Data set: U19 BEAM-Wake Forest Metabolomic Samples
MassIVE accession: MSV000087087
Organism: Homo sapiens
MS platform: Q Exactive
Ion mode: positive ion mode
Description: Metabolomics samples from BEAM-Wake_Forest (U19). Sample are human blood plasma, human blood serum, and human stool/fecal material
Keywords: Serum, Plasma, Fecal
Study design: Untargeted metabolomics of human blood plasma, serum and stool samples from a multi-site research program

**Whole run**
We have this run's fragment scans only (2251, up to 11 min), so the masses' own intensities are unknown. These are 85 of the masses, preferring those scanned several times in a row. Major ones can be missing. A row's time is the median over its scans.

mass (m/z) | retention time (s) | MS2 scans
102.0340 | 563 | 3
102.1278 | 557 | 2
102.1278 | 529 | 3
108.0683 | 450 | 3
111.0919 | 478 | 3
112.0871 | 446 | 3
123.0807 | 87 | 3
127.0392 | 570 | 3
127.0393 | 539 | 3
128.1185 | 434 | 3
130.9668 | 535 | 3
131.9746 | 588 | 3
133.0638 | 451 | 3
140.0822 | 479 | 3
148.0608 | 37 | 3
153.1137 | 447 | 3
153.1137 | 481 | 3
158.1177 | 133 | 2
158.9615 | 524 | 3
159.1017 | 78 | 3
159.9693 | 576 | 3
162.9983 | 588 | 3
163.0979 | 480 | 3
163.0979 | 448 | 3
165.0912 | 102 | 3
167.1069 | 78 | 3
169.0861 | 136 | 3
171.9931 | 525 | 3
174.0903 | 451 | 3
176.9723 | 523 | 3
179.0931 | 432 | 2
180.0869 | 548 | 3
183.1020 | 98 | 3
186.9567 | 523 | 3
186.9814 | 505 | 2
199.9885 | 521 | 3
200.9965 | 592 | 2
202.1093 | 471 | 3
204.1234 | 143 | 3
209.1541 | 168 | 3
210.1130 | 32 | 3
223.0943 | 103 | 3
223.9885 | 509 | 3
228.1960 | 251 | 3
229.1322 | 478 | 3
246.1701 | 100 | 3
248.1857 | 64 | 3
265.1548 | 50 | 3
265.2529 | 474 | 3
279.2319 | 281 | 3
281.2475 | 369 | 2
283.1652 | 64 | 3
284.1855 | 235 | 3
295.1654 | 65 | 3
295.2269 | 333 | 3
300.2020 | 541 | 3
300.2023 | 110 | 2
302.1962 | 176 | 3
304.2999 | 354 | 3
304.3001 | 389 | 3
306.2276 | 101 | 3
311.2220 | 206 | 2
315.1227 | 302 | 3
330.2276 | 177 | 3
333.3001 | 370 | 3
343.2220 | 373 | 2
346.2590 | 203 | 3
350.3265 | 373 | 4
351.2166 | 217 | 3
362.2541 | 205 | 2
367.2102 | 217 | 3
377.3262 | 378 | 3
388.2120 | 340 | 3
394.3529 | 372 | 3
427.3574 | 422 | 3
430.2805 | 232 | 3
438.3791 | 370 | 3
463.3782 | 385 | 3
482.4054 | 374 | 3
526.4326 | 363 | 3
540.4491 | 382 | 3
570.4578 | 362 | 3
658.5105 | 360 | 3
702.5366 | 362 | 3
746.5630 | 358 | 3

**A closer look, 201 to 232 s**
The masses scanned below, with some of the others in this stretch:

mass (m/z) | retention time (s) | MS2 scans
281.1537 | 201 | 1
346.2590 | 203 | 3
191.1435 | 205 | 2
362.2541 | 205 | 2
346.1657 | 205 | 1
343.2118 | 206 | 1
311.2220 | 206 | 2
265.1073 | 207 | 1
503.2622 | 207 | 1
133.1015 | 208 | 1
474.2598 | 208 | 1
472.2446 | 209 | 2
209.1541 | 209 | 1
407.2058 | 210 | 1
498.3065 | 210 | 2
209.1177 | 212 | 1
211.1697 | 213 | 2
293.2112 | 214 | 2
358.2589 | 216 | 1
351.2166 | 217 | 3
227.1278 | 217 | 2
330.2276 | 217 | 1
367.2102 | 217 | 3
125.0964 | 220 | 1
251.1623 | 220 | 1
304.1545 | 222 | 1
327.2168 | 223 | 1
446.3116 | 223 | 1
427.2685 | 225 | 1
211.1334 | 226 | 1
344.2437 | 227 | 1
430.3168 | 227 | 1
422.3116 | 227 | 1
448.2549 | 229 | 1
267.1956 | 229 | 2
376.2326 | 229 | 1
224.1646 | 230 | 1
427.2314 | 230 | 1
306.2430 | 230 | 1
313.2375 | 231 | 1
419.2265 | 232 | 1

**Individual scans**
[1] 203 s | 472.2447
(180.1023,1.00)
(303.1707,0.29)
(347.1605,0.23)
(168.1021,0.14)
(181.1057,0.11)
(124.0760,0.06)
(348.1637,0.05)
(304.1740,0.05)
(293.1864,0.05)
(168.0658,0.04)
Best ion formula, uncertain: C25H34N3O6+.
Fragment ions:
  m/z 124.0760 C7H10NO+
  m/z 168.0658 C8H10NO3+
  m/z 168.1021 C9H14NO2+
  m/z 180.1023 C10H14NO2+
  m/z 293.1864 C16H25N2O3+ (loss of C9H9NO3)
  m/z 303.1707 C17H23N2O3+ (loss of C8H11NO3)
  m/z 347.1605 C18H23N2O5+ (loss of C7H11NO)

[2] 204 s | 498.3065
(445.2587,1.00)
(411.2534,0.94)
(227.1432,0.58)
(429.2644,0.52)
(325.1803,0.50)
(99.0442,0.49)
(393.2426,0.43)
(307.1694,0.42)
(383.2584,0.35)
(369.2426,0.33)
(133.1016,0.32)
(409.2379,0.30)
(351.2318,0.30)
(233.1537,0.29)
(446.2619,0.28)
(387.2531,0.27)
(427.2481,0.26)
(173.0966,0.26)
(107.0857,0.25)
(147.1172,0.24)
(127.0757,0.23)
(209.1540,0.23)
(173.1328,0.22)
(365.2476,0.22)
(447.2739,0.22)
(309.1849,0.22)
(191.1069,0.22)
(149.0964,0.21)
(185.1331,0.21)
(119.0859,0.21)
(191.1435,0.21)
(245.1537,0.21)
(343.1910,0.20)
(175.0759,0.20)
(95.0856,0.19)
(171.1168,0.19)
Ion C26H44NO8+, likely [M+NH4]+ of C26H40O8; structure open.
Fragment ions:
  m/z 95.0856 C7H11+
  m/z 99.0442 C5H7O2+
  m/z 107.0857 C8H11+
  m/z 119.0859 C9H11+
  m/z 127.0757 C7H11O2+
  m/z 133.1016 C10H13+
  m/z 147.1172 C11H15+
  m/z 149.0964 C10H13O+
  m/z 171.1168 C13H15+
  m/z 173.0966 C12H13O+
  m/z 173.1328 C13H17+
  m/z 175.0759 C11H11O2+
  m/z 185.1331 C14H17+
  m/z 191.1069 C12H15O2+
  m/z 191.1435 C13H19O+
  m/z 209.1540 C13H21O2+
  m/z 227.1432 C16H19O+
  m/z 233.1537 C15H21O2+
  m/z 245.1537 C16H21O2+
  m/z 351.2318 C24H31O2+
  m/z 365.2476 C25H33O2+
  m/z 369.2426 C24H33O3+
  m/z 383.2584 C25H35O3+
  m/z 387.2531 C24H35O4+
  m/z 409.2379 C26H33O4+
  m/z 427.2481 C26H35O5+
  m/z 445.2587 C26H37O6+ (loss of 2 H2O + NH3)

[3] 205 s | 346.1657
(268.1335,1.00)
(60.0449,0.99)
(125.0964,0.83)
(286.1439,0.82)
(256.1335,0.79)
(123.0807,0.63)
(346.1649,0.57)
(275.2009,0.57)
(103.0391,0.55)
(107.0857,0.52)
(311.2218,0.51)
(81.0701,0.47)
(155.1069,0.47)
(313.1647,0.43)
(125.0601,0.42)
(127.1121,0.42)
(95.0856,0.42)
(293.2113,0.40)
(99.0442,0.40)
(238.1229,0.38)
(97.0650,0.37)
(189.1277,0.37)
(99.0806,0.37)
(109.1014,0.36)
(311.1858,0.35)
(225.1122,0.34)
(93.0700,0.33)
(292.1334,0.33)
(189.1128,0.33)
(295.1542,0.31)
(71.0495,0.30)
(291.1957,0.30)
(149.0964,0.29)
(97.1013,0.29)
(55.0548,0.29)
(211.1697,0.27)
The ion is C19H24NO5+. This scan alone may not settle the call.
Fragment ions:
  m/z 55.0548 C4H7+
  m/z 60.0449 C2H6NO+
  m/z 71.0495 C4H7O+
  m/z 81.0701 C6H9+
  m/z 93.0700 C7H9+
  m/z 95.0856 C7H11+
  m/z 97.0650 C6H9O+
  m/z 97.1013 C7H13+
  m/z 99.0442 C5H7O2+
  m/z 99.0806 C6H11O+
  m/z 103.0391 C4H7O3+
  m/z 107.0857 C8H11+
  m/z 109.1014 C8H13+
  m/z 123.0807 C8H11O+
  m/z 125.0601 C7H9O2+
  m/z 125.0964 C8H13O+
  m/z 127.1121 C8H15O+
  m/z 149.0964 C10H13O+ (loss of C9H11NO4)
  m/z 155.1069 C9H15O2+ (loss of C10H9NO3)
  m/z 189.1128 C9H17O4+ (loss of C10H7NO)
  m/z 189.1277 C13H17O+ (loss of C6H7NO4)
  m/z 225.1122 C12H17O4+ (loss of C7H7NO)
  m/z 238.1229 C16H16NO+ (loss of C3H8O4)
  m/z 256.1335 C16H18NO2+ (loss of C3H6O3)
  m/z 268.1335 C17H18NO2+ (loss of C2H6O3)
  m/z 286.1439 C17H20NO3+ (loss of C2H4O2)
  m/z 292.1334 C19H18NO2+ (loss of 3 H2O)
  m/z 346.1649 C19H24NO5+ (precursor)

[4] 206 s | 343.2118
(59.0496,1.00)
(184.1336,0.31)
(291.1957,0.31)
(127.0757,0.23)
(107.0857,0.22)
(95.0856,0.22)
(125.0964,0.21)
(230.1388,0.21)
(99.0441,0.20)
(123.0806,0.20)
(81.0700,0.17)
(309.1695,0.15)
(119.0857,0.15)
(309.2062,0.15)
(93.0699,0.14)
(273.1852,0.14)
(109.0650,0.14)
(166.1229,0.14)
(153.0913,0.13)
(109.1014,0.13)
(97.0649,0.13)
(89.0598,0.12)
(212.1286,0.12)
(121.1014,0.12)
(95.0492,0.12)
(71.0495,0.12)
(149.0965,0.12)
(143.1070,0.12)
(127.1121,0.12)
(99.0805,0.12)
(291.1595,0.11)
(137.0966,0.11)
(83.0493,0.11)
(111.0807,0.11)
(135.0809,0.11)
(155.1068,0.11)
Best ion formula, uncertain: C18H31O6+.
Fragment ions:
  m/z 59.0496 C3H7O+
  m/z 71.0495 C4H7O+
  m/z 81.0700 C6H9+
  m/z 83.0493 C5H7O+
  m/z 89.0598 C4H9O2+
  m/z 93.0699 C7H9+
  m/z 95.0492 C6H7O+
  m/z 95.0856 C7H11+
  m/z 97.0649 C6H9O+
  m/z 99.0441 C5H7O2+
  m/z 99.0805 C6H11O+
  m/z 107.0857 C8H11+
  m/z 109.0650 C7H9O+
  m/z 109.1014 C8H13+
  m/z 111.0807 C7H11O+
  m/z 119.0857 C9H11+
  m/z 121.1014 C9H13+
  m/z 123.0806 C8H11O+
  m/z 125.0964 C8H13O+
  m/z 127.0757 C7H11O2+
  m/z 127.1121 C8H15O+
  m/z 135.0809 C9H11O+
  m/z 137.0966 C9H13O+
  m/z 143.1070 C8H15O2+
  m/z 149.0965 C10H13O+ (loss of C8H18O5)
  m/z 153.0913 C9H13O2+ (loss of C9H18O4)
  m/z 155.1068 C9H15O2+ (loss of C9H16O4)
  m/z 291.1595 C17H23O4+
  m/z 309.1695 C17H25O5+

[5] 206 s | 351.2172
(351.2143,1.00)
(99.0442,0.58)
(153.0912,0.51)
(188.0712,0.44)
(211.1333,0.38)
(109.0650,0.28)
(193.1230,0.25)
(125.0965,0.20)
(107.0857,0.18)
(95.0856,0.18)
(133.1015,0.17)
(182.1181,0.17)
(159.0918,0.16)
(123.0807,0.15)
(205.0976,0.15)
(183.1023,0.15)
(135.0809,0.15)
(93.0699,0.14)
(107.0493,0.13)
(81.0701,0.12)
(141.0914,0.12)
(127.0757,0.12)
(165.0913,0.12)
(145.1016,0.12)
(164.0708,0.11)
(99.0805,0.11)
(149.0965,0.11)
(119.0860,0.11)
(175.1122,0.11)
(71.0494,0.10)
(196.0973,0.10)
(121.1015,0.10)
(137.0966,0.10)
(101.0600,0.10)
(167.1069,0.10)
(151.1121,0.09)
Fragments with one fitting formula: 167.1069 C10H15O2+, 165.0913 C10H13O2+, 159.0918 C10H11N2+, 153.0912 C9H13O2+, 151.1121 C10H15O+, 149.0965 C10H13O+, 145.1016 C11H13+, 141.0914 C8H13O2+, 137.0966 C9H13O+, 135.0809 C9H11O+, 133.1015 C10H13+, 127.0757 C7H11O2+, 125.0965 C8H13O+, 123.0807 C8H11O+, 121.1015 C9H13+, 119.0860 C9H11+, 109.0650 C7H9O+, 107.0857 C8H11+, 107.0493 C7H7O+, 101.0600 C5H9O2+, 99.0805 C6H11O+, 99.0442 C5H7O2+, 95.0856 C7H11+, 93.0699 C7H9+, 81.0701 C6H9+, 71.0494 C4H7O+.

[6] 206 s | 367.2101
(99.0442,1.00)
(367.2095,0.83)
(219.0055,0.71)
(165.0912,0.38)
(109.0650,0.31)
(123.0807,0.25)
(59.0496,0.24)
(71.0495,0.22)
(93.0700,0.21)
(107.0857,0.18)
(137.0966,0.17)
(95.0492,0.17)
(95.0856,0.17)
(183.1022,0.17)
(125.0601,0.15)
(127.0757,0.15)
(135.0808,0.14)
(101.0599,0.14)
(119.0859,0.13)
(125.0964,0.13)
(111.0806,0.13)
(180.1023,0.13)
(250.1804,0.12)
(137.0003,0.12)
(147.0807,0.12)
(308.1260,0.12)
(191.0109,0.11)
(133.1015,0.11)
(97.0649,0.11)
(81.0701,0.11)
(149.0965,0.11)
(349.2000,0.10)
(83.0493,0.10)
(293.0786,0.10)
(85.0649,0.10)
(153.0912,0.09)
Best ion formula, uncertain: C18H32NaO6+.
Fragment ions:
  m/z 59.0496 C3H7O+
  m/z 71.0495 C4H7O+
  m/z 81.0701 C6H9+
  m/z 83.0493 C5H7O+
  m/z 85.0649 C5H9O+
  m/z 93.0700 C7H9+
  m/z 95.0492 C6H7O+
  m/z 95.0856 C7H11+
  m/z 97.0649 C6H9O+
  m/z 99.0442 C5H7O2+
  m/z 101.0599 C5H9O2+
  m/z 107.0857 C8H11+
  m/z 109.0650 C7H9O+
  m/z 111.0806 C7H11O+
  m/z 119.0859 C9H11+
  m/z 123.0807 C8H11O+
  m/z 125.0601 C7H9O2+
  m/z 125.0964 C8H13O+
  m/z 127.0757 C7H11O2+
  m/z 133.1015 C10H13+
  m/z 135.0808 C9H11O+
  m/z 137.0966 C9H13O+
  m/z 147.0807 C10H11O+
  m/z 149.0965 C10H13O+
  m/z 153.0912 C9H13O2+
  m/z 165.0912 C10H13O2+
  m/z 183.1022 C10H15O3+ (loss of C8H17NaO3)
  m/z 349.2000 C18H30NaO5+ (loss of H2O)
  m/z 367.2095 C18H32NaO6+ (precursor)

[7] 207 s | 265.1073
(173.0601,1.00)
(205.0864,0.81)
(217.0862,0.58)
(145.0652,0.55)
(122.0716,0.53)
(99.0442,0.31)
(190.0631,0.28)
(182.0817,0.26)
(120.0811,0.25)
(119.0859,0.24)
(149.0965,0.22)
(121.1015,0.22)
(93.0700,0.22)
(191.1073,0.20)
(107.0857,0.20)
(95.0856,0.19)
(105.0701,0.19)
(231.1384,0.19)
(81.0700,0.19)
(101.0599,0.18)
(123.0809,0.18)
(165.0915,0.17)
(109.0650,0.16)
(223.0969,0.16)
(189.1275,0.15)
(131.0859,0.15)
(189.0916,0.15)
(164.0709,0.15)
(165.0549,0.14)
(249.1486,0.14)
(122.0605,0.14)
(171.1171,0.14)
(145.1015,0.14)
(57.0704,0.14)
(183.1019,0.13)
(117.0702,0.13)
Precursor loses C2H2O to 223.0969, C2H4O2 to 205.0864, C2H2O3 to 191.1073. Candidate ion formulas, none certain: C14H17O5+, score 0.71. If C14H17O5+: assigned ions: 223.0969 C12H15O4+, 217.0862 C13H13O3+, 205.0864 C12H13O3+, 191.1073 C12H15O2+, 189.0916 C12H13O2+, 183.1019 C10H15O3+, 173.0601 C11H9O2+, 165.0915 C10H13O2+, 165.0549 C9H9O3+, 149.0965 C10H13O+, 145.1015 C11H13+, 145.0652 C10H9O+, 131.0859 C10H11+, 123.0809 C8H11O+, 121.1015 C9H13+, 119.0859 C9H11+, 117.0702 C9H9+, 109.0650 C7H9O+, 107.0857 C8H11+, 105.0701 C8H9+, 101.0599 C5H9O2+, 99.0442 C5H7O2+, 95.0856 C7H11+, 93.0700 C7H9+, 81.0700 C6H9+, 57.0704 C4H9+.

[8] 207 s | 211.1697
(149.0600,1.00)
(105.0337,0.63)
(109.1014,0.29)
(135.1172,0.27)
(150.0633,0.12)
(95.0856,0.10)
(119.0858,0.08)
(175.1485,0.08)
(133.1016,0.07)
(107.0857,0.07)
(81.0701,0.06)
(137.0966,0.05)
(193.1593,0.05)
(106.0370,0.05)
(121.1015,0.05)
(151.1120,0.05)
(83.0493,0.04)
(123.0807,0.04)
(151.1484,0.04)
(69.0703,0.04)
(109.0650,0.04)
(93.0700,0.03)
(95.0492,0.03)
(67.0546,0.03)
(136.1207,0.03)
Ion C13H23O2+, likely [M+H]+ of C13H22O2; structure open.

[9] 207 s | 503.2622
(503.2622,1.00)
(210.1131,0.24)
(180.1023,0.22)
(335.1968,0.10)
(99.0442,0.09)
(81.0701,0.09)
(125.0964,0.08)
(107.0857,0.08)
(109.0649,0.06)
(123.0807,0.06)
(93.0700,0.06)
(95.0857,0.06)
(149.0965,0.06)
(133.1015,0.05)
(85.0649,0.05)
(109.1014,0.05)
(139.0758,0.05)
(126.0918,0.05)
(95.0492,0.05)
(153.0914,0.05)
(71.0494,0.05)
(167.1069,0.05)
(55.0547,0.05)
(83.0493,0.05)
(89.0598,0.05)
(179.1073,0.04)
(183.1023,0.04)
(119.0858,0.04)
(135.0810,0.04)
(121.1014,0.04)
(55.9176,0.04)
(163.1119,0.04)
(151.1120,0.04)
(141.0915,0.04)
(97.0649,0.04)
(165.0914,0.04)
Appears at about the same time as scan 2, and together they fit one molecule, C26H40O8, as [M+NH4]+ there and [M+Na]+ here. Without that clue: Fragments with one fitting formula: 167.1069 C10H15O2+, 165.0914 C10H13O2+, 163.1119 C11H15O+, 153.0914 C9H13O2+, 151.1120 C10H15O+, 149.0965 C10H13O+, 141.0915 C8H13O2+, 139.0758 C8H11O2+, 135.0810 C9H11O+, 133.1015 C10H13+, 126.0918 C7H12NO+, 125.0964 C8H13O+, 123.0807 C8H11O+, 121.1014 C9H13+, 119.0858 C9H11+, 109.1014 C8H13+, 109.0649 C7H9O+, 107.0857 C8H11+, 99.0442 C5H7O2+, 97.0649 C6H9O+, 95.0857 C7H11+, 95.0492 C6H7O+, 93.0700 C7H9+, 89.0598 C4H9O2+, 85.0649 C5H9O+, 83.0493 C5H7O+, 81.0701 C6H9+, 71.0494 C4H7O+, 55.0547 C4H7+.

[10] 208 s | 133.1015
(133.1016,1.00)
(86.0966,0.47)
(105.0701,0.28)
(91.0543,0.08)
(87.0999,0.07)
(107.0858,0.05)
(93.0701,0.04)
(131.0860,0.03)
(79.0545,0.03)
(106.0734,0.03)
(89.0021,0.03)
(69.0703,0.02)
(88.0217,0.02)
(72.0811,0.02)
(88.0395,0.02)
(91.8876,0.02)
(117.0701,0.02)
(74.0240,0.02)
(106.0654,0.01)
Precursor loses C2H4 to 105.0701, C3H6 to 91.0543. Fragments with one fitting formula: 131.0860 C10H11+, 107.0858 C8H11+, 105.0701 C8H9+, 93.0701 C7H9+, 91.0543 C7H7+, 79.0545 C6H7+.

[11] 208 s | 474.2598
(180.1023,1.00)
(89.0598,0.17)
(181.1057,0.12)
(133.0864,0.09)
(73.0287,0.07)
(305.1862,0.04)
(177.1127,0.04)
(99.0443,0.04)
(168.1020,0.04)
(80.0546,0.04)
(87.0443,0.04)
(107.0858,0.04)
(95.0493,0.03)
Fragments with one fitting formula: 133.0864 C6H13O3+, 89.0598 C4H9O2+, 73.0287 C3H5O2+. Candidate ion formulas, none certain: C25H36N3O6+, score 0.30.

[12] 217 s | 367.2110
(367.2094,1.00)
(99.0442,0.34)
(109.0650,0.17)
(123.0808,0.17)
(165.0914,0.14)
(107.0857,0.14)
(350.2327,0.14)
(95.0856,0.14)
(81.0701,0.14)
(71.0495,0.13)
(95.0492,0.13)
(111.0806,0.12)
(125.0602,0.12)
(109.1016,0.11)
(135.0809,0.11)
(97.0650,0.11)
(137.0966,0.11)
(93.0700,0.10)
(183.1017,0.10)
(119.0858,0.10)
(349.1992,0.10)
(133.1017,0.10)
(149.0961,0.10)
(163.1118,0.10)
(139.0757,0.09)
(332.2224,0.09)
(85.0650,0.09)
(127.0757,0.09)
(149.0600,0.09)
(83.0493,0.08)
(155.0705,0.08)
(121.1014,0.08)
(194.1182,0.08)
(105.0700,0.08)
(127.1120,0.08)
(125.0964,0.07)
Candidate ion formulas, none certain: C20H31O6+, score 0.84. If C20H31O6+: fragment formulas: 183.1017 C10H15O3+, 165.0914 C10H13O2+, 163.1118 C11H15O+, 155.0705 C8H11O3+, 149.0961 C10H13O+, 149.0600 C9H9O2+, 139.0757 C8H11O2+, 137.0966 C9H13O+, 135.0809 C9H11O+, 133.1017 C10H13+, 127.1120 C8H15O+, 127.0757 C7H11O2+, 125.0964 C8H13O+, 125.0602 C7H9O2+, 123.0808 C8H11O+, 121.1014 C9H13+, 119.0858 C9H11+, 111.0806 C7H11O+, 109.1016 C8H13+, 109.0650 C7H9O+, 107.0857 C8H11+, 105.0700 C8H9+, 99.0442 C5H7O2+, 97.0650 C6H9O+, 95.0856 C7H11+, 95.0492 C6H7O+, 93.0700 C7H9+, 85.0650 C5H9O+, 83.0493 C5H7O+, 81.0701 C6H9+, 71.0495 C4H7O+.

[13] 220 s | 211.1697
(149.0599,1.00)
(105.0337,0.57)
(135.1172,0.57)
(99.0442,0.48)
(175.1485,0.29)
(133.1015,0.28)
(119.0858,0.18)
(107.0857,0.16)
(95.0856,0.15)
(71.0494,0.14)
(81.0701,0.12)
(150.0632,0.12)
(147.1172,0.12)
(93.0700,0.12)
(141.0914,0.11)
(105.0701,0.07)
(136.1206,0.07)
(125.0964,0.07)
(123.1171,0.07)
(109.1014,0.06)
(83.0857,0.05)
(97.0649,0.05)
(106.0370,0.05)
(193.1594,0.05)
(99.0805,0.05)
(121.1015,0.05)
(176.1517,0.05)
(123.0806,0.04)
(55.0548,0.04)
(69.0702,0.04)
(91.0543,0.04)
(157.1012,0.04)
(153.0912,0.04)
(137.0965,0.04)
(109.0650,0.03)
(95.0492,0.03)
Ion C13H23O2+, likely [M+H]+ of C13H22O2; structure open.
Fragment ions:
  m/z 55.0548 C4H7+ (loss of C9H16O2)
  m/z 69.0702 C5H9+ (loss of C8H14O2)
  m/z 71.0494 C4H7O+ (loss of C9H16O)
  m/z 81.0701 C6H9+ (loss of C7H14O2)
  m/z 83.0857 C6H11+ (loss of C7H12O2)
  m/z 91.0543 C7H7+
  m/z 93.0700 C7H9+ (loss of C6H14O2)
  m/z 95.0856 C7H11+ (loss of C6H12O2)
  m/z 97.0649 C6H9O+ (loss of C7H14O)
  m/z 99.0442 C5H7O2+ (loss of C8H16)
  m/z 99.0805 C6H11O+ (loss of C7H12O)
  m/z 105.0701 C8H9+
  m/z 107.0857 C8H11+ (loss of C5H12O2)
  m/z 109.1014 C8H13+ (loss of C5H10O2)
  m/z 121.1015 C9H13+ (loss of C4H10O2)
  m/z 123.0806 C8H11O+ (loss of C5H12O)
  m/z 123.1171 C9H15+ (loss of C4H8O2)
  m/z 125.0964 C8H13O+ (loss of C5H10O)
  m/z 133.1015 C10H13+
  m/z 135.1172 C10H15+ (loss of C3H8O2)
  m/z 141.0914 C8H13O2+ (loss of C5H10)
  m/z 147.1172 C11H15+
  m/z 175.1485 C13H19+ (loss of 2 H2O)
  m/z 193.1594 C13H21O+ (loss of H2O)

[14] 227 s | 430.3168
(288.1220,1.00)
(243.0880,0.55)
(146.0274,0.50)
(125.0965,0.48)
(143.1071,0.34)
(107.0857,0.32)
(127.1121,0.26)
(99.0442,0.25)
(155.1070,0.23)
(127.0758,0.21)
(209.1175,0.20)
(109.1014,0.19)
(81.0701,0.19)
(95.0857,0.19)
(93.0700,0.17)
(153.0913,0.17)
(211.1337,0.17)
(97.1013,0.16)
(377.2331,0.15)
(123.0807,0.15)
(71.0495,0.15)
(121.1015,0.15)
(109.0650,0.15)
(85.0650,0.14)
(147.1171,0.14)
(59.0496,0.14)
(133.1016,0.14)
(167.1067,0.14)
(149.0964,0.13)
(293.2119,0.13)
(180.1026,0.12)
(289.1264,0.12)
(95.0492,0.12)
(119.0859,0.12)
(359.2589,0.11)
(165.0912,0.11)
Best ion formula, uncertain: C23H44NO6+. This ion alone may not settle the call.
Fragment ions:
  m/z 59.0496 C3H7O+
  m/z 71.0495 C4H7O+
  m/z 81.0701 C6H9+
  m/z 85.0650 C5H9O+
  m/z 93.0700 C7H9+
  m/z 95.0492 C6H7O+
  m/z 95.0857 C7H11+
  m/z 97.1013 C7H13+
  m/z 99.0442 C5H7O2+
  m/z 107.0857 C8H11+
  m/z 109.0650 C7H9O+
  m/z 109.1014 C8H13+
  m/z 119.0859 C9H11+
  m/z 121.1015 C9H13+
  m/z 123.0807 C8H11O+
  m/z 125.0965 C8H13O+
  m/z 127.0758 C7H11O2+
  m/z 127.1121 C8H15O+
  m/z 133.1016 C10H13+
  m/z 143.1071 C8H15O2+
  m/z 147.1171 C11H15+
  m/z 149.0964 C10H13O+
  m/z 153.0913 C9H13O2+
  m/z 155.1070 C9H15O2+
  m/z 165.0912 C10H13O2+
  m/z 167.1067 C10H15O2+
  m/z 180.1026 C10H14NO2+
  m/z 209.1175 C12H17O3+
  m/z 211.1337 C12H19O3+
  m/z 359.2589 C23H35O3+

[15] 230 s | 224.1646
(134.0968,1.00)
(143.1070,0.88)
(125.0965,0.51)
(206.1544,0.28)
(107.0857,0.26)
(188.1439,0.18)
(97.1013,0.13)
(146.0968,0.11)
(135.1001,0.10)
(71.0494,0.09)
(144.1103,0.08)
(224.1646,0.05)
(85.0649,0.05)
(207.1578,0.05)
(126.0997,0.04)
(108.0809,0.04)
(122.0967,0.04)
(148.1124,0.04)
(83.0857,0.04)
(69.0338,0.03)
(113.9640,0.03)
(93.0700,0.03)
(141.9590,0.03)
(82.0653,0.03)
The ion is C13H22NO2+.
Fragment ions:
  m/z 71.0494 C4H7O+ (loss of C9H15NO)
  m/z 85.0649 C5H9O+ (loss of C8H13NO)
  m/z 97.1013 C7H13+ (loss of C6H9NO2)
  m/z 107.0857 C8H11+ (loss of C5H11NO2)
  m/z 108.0809 C7H10N+ (loss of C6H12O2)
  m/z 125.0965 C8H13O+ (loss of C5H9NO)
  m/z 134.0968 C9H12N+ (loss of C4H10O2)
  m/z 143.1070 C8H15O2+ (loss of C5H7N)
  m/z 146.0968 C10H12N+
  m/z 188.1439 C13H18N+ (loss of 2 H2O)
  m/z 206.1544 C13H20NO+ (loss of H2O)
  m/z 224.1646 C13H22NO2+ (precursor)

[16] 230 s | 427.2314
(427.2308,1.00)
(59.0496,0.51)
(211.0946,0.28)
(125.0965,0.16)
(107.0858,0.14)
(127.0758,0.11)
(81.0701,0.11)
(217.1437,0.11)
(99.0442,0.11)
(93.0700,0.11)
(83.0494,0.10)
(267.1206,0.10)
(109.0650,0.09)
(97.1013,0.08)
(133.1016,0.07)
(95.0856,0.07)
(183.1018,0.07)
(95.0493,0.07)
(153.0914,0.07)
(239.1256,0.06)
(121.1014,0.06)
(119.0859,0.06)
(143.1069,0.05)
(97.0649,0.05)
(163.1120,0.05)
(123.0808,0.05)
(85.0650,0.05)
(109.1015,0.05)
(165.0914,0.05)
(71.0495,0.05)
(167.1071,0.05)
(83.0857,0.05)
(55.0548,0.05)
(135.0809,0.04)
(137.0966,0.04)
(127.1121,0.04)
Ion C20H36NaO8+, likely [M+Na]+ of C20H36O8; structure open.
Fragment ions:
  m/z 55.0548 C4H7+
  m/z 59.0496 C3H7O+
  m/z 71.0495 C4H7O+
  m/z 81.0701 C6H9+
  m/z 83.0494 C5H7O+
  m/z 83.0857 C6H11+
  m/z 85.0650 C5H9O+
  m/z 93.0700 C7H9+
  m/z 95.0493 C6H7O+
  m/z 95.0856 C7H11+
  m/z 97.0649 C6H9O+
  m/z 97.1013 C7H13+
  m/z 99.0442 C5H7O2+
  m/z 107.0858 C8H11+
  m/z 109.0650 C7H9O+
  m/z 109.1015 C8H13+
  m/z 119.0859 C9H11+
  m/z 121.1014 C9H13+
  m/z 123.0808 C8H11O+
  m/z 125.0965 C8H13O+
  m/z 127.0758 C7H11O2+
  m/z 127.1121 C8H15O+
  m/z 133.1016 C10H13+
  m/z 135.0809 C9H11O+
  m/z 137.0966 C9H13O+
  m/z 143.1069 C8H15O2+
  m/z 153.0914 C9H13O2+
  m/z 163.1120 C11H15O+
  m/z 165.0914 C10H13O2+
  m/z 167.1071 C10H15O2+
  m/z 183.1018 C10H15O3+
  m/z 211.0946 C9H16NaO4+
  m/z 217.1437 C11H21O4+
  m/z 239.1256 C11H20NaO4+ (loss of C9H16O4)
  m/z 267.1206 C12H20NaO5+ (loss of C8H16O3)
  m/z 427.2308 C20H36NaO8+ (precursor)

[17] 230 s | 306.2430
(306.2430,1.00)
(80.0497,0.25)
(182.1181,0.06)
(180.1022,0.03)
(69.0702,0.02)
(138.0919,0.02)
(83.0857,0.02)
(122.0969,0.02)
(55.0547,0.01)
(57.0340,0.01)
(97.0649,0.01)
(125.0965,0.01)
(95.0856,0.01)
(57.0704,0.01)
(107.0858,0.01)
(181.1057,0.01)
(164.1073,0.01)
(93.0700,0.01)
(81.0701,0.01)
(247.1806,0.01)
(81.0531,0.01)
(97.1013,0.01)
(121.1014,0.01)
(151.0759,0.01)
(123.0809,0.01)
The ion is C19H32NO2+.
Fragment ions:
  m/z 55.0547 C4H7+
  m/z 57.0340 C3H5O+
  m/z 57.0704 C4H9+
  m/z 69.0702 C5H9+
  m/z 80.0497 C5H6N+
  m/z 81.0701 C6H9+
  m/z 83.0857 C6H11+
  m/z 93.0700 C7H9+
  m/z 95.0856 C7H11+
  m/z 97.0649 C6H9O+
  m/z 107.0858 C8H11+ (loss of C11H21NO2)
  m/z 122.0969 C8H12N+ (loss of C11H20O2)
  m/z 125.0965 C8H13O+ (loss of C11H19NO)
  m/z 138.0919 C8H12NO+ (loss of C11H20O)
  m/z 164.1073 C10H14NO+ (loss of C9H18O)
  m/z 180.1022 C10H14NO2+ (loss of C9H18)
  m/z 182.1181 C10H16NO2+ (loss of C9H16)
  m/z 306.2430 C19H32NO2+ (precursor)

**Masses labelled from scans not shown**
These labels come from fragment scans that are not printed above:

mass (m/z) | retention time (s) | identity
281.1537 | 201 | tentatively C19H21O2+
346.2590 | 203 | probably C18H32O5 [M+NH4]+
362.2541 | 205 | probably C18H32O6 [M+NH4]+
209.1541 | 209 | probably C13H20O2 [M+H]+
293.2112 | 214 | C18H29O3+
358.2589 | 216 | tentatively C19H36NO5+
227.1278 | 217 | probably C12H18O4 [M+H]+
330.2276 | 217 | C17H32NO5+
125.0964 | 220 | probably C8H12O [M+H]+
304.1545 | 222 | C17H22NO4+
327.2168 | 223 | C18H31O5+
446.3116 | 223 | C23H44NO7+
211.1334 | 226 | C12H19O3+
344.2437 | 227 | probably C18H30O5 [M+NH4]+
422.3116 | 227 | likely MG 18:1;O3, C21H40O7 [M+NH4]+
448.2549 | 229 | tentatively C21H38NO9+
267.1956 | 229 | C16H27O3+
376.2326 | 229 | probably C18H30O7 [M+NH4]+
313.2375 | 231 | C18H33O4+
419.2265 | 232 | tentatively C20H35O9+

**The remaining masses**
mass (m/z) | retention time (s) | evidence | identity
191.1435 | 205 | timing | probably [M+H-H2O]+ of the molecule that gives 209.1541 (C13H20O2)
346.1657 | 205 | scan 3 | probably C19H24NO5+
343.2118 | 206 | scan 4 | tentatively C18H31O6+
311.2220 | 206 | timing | probably [M+H-H2O]+ of the molecule that gives 346.2590 (C18H32O5)
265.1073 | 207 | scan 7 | unknown
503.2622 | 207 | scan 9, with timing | probably [M+Na]+ of the molecule that gives 498.3065 (C26H40O8)
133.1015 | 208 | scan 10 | unknown
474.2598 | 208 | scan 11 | unknown
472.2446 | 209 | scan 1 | tentatively C25H34N3O6+
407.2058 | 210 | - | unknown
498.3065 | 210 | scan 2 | probably C26H40O8 [M+NH4]+
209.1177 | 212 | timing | probably [M+H-H2O]+ of the molecule that gives 227.1278 (C12H18O4)
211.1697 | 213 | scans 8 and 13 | probably C13H22O2 [M+H]+
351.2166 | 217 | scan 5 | unknown
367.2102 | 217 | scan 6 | tentatively C18H32NaO6+
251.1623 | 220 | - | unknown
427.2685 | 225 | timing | probably [M+Na]+ of the molecule that gives 422.3116 (likely MG 18:1;O3)
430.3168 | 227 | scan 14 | tentatively C23H44NO6+
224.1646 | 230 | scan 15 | C13H22NO2+
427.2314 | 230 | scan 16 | probably C20H36O8 [M+Na]+
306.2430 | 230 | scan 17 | C19H32NO2+

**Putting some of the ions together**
- At 203 s, 2 masses probably come from one molecule, C18H32O5: 346.2590 [M+NH4]+ and 311.2220 [M+H-H2O]+.
- At 209 s, 2 masses probably come from one molecule, C13H20O2: 209.1541 [M+H]+ and 191.1435 [M+H-H2O]+.
- At 210 s, 2 masses probably come from one molecule, C26H40O8: 498.3065 [M+NH4]+ and 503.2622 [M+Na]+.
- At 217 s, 2 masses probably come from one molecule, C12H18O4: 227.1278 [M+H]+ and 209.1177 [M+H-H2O]+.
- At 227 s, 2 masses probably come from one molecule, likely MG 18:1;O3 (C21H40O7): 422.3116 [M+NH4]+ and 427.2685 [M+Na]+.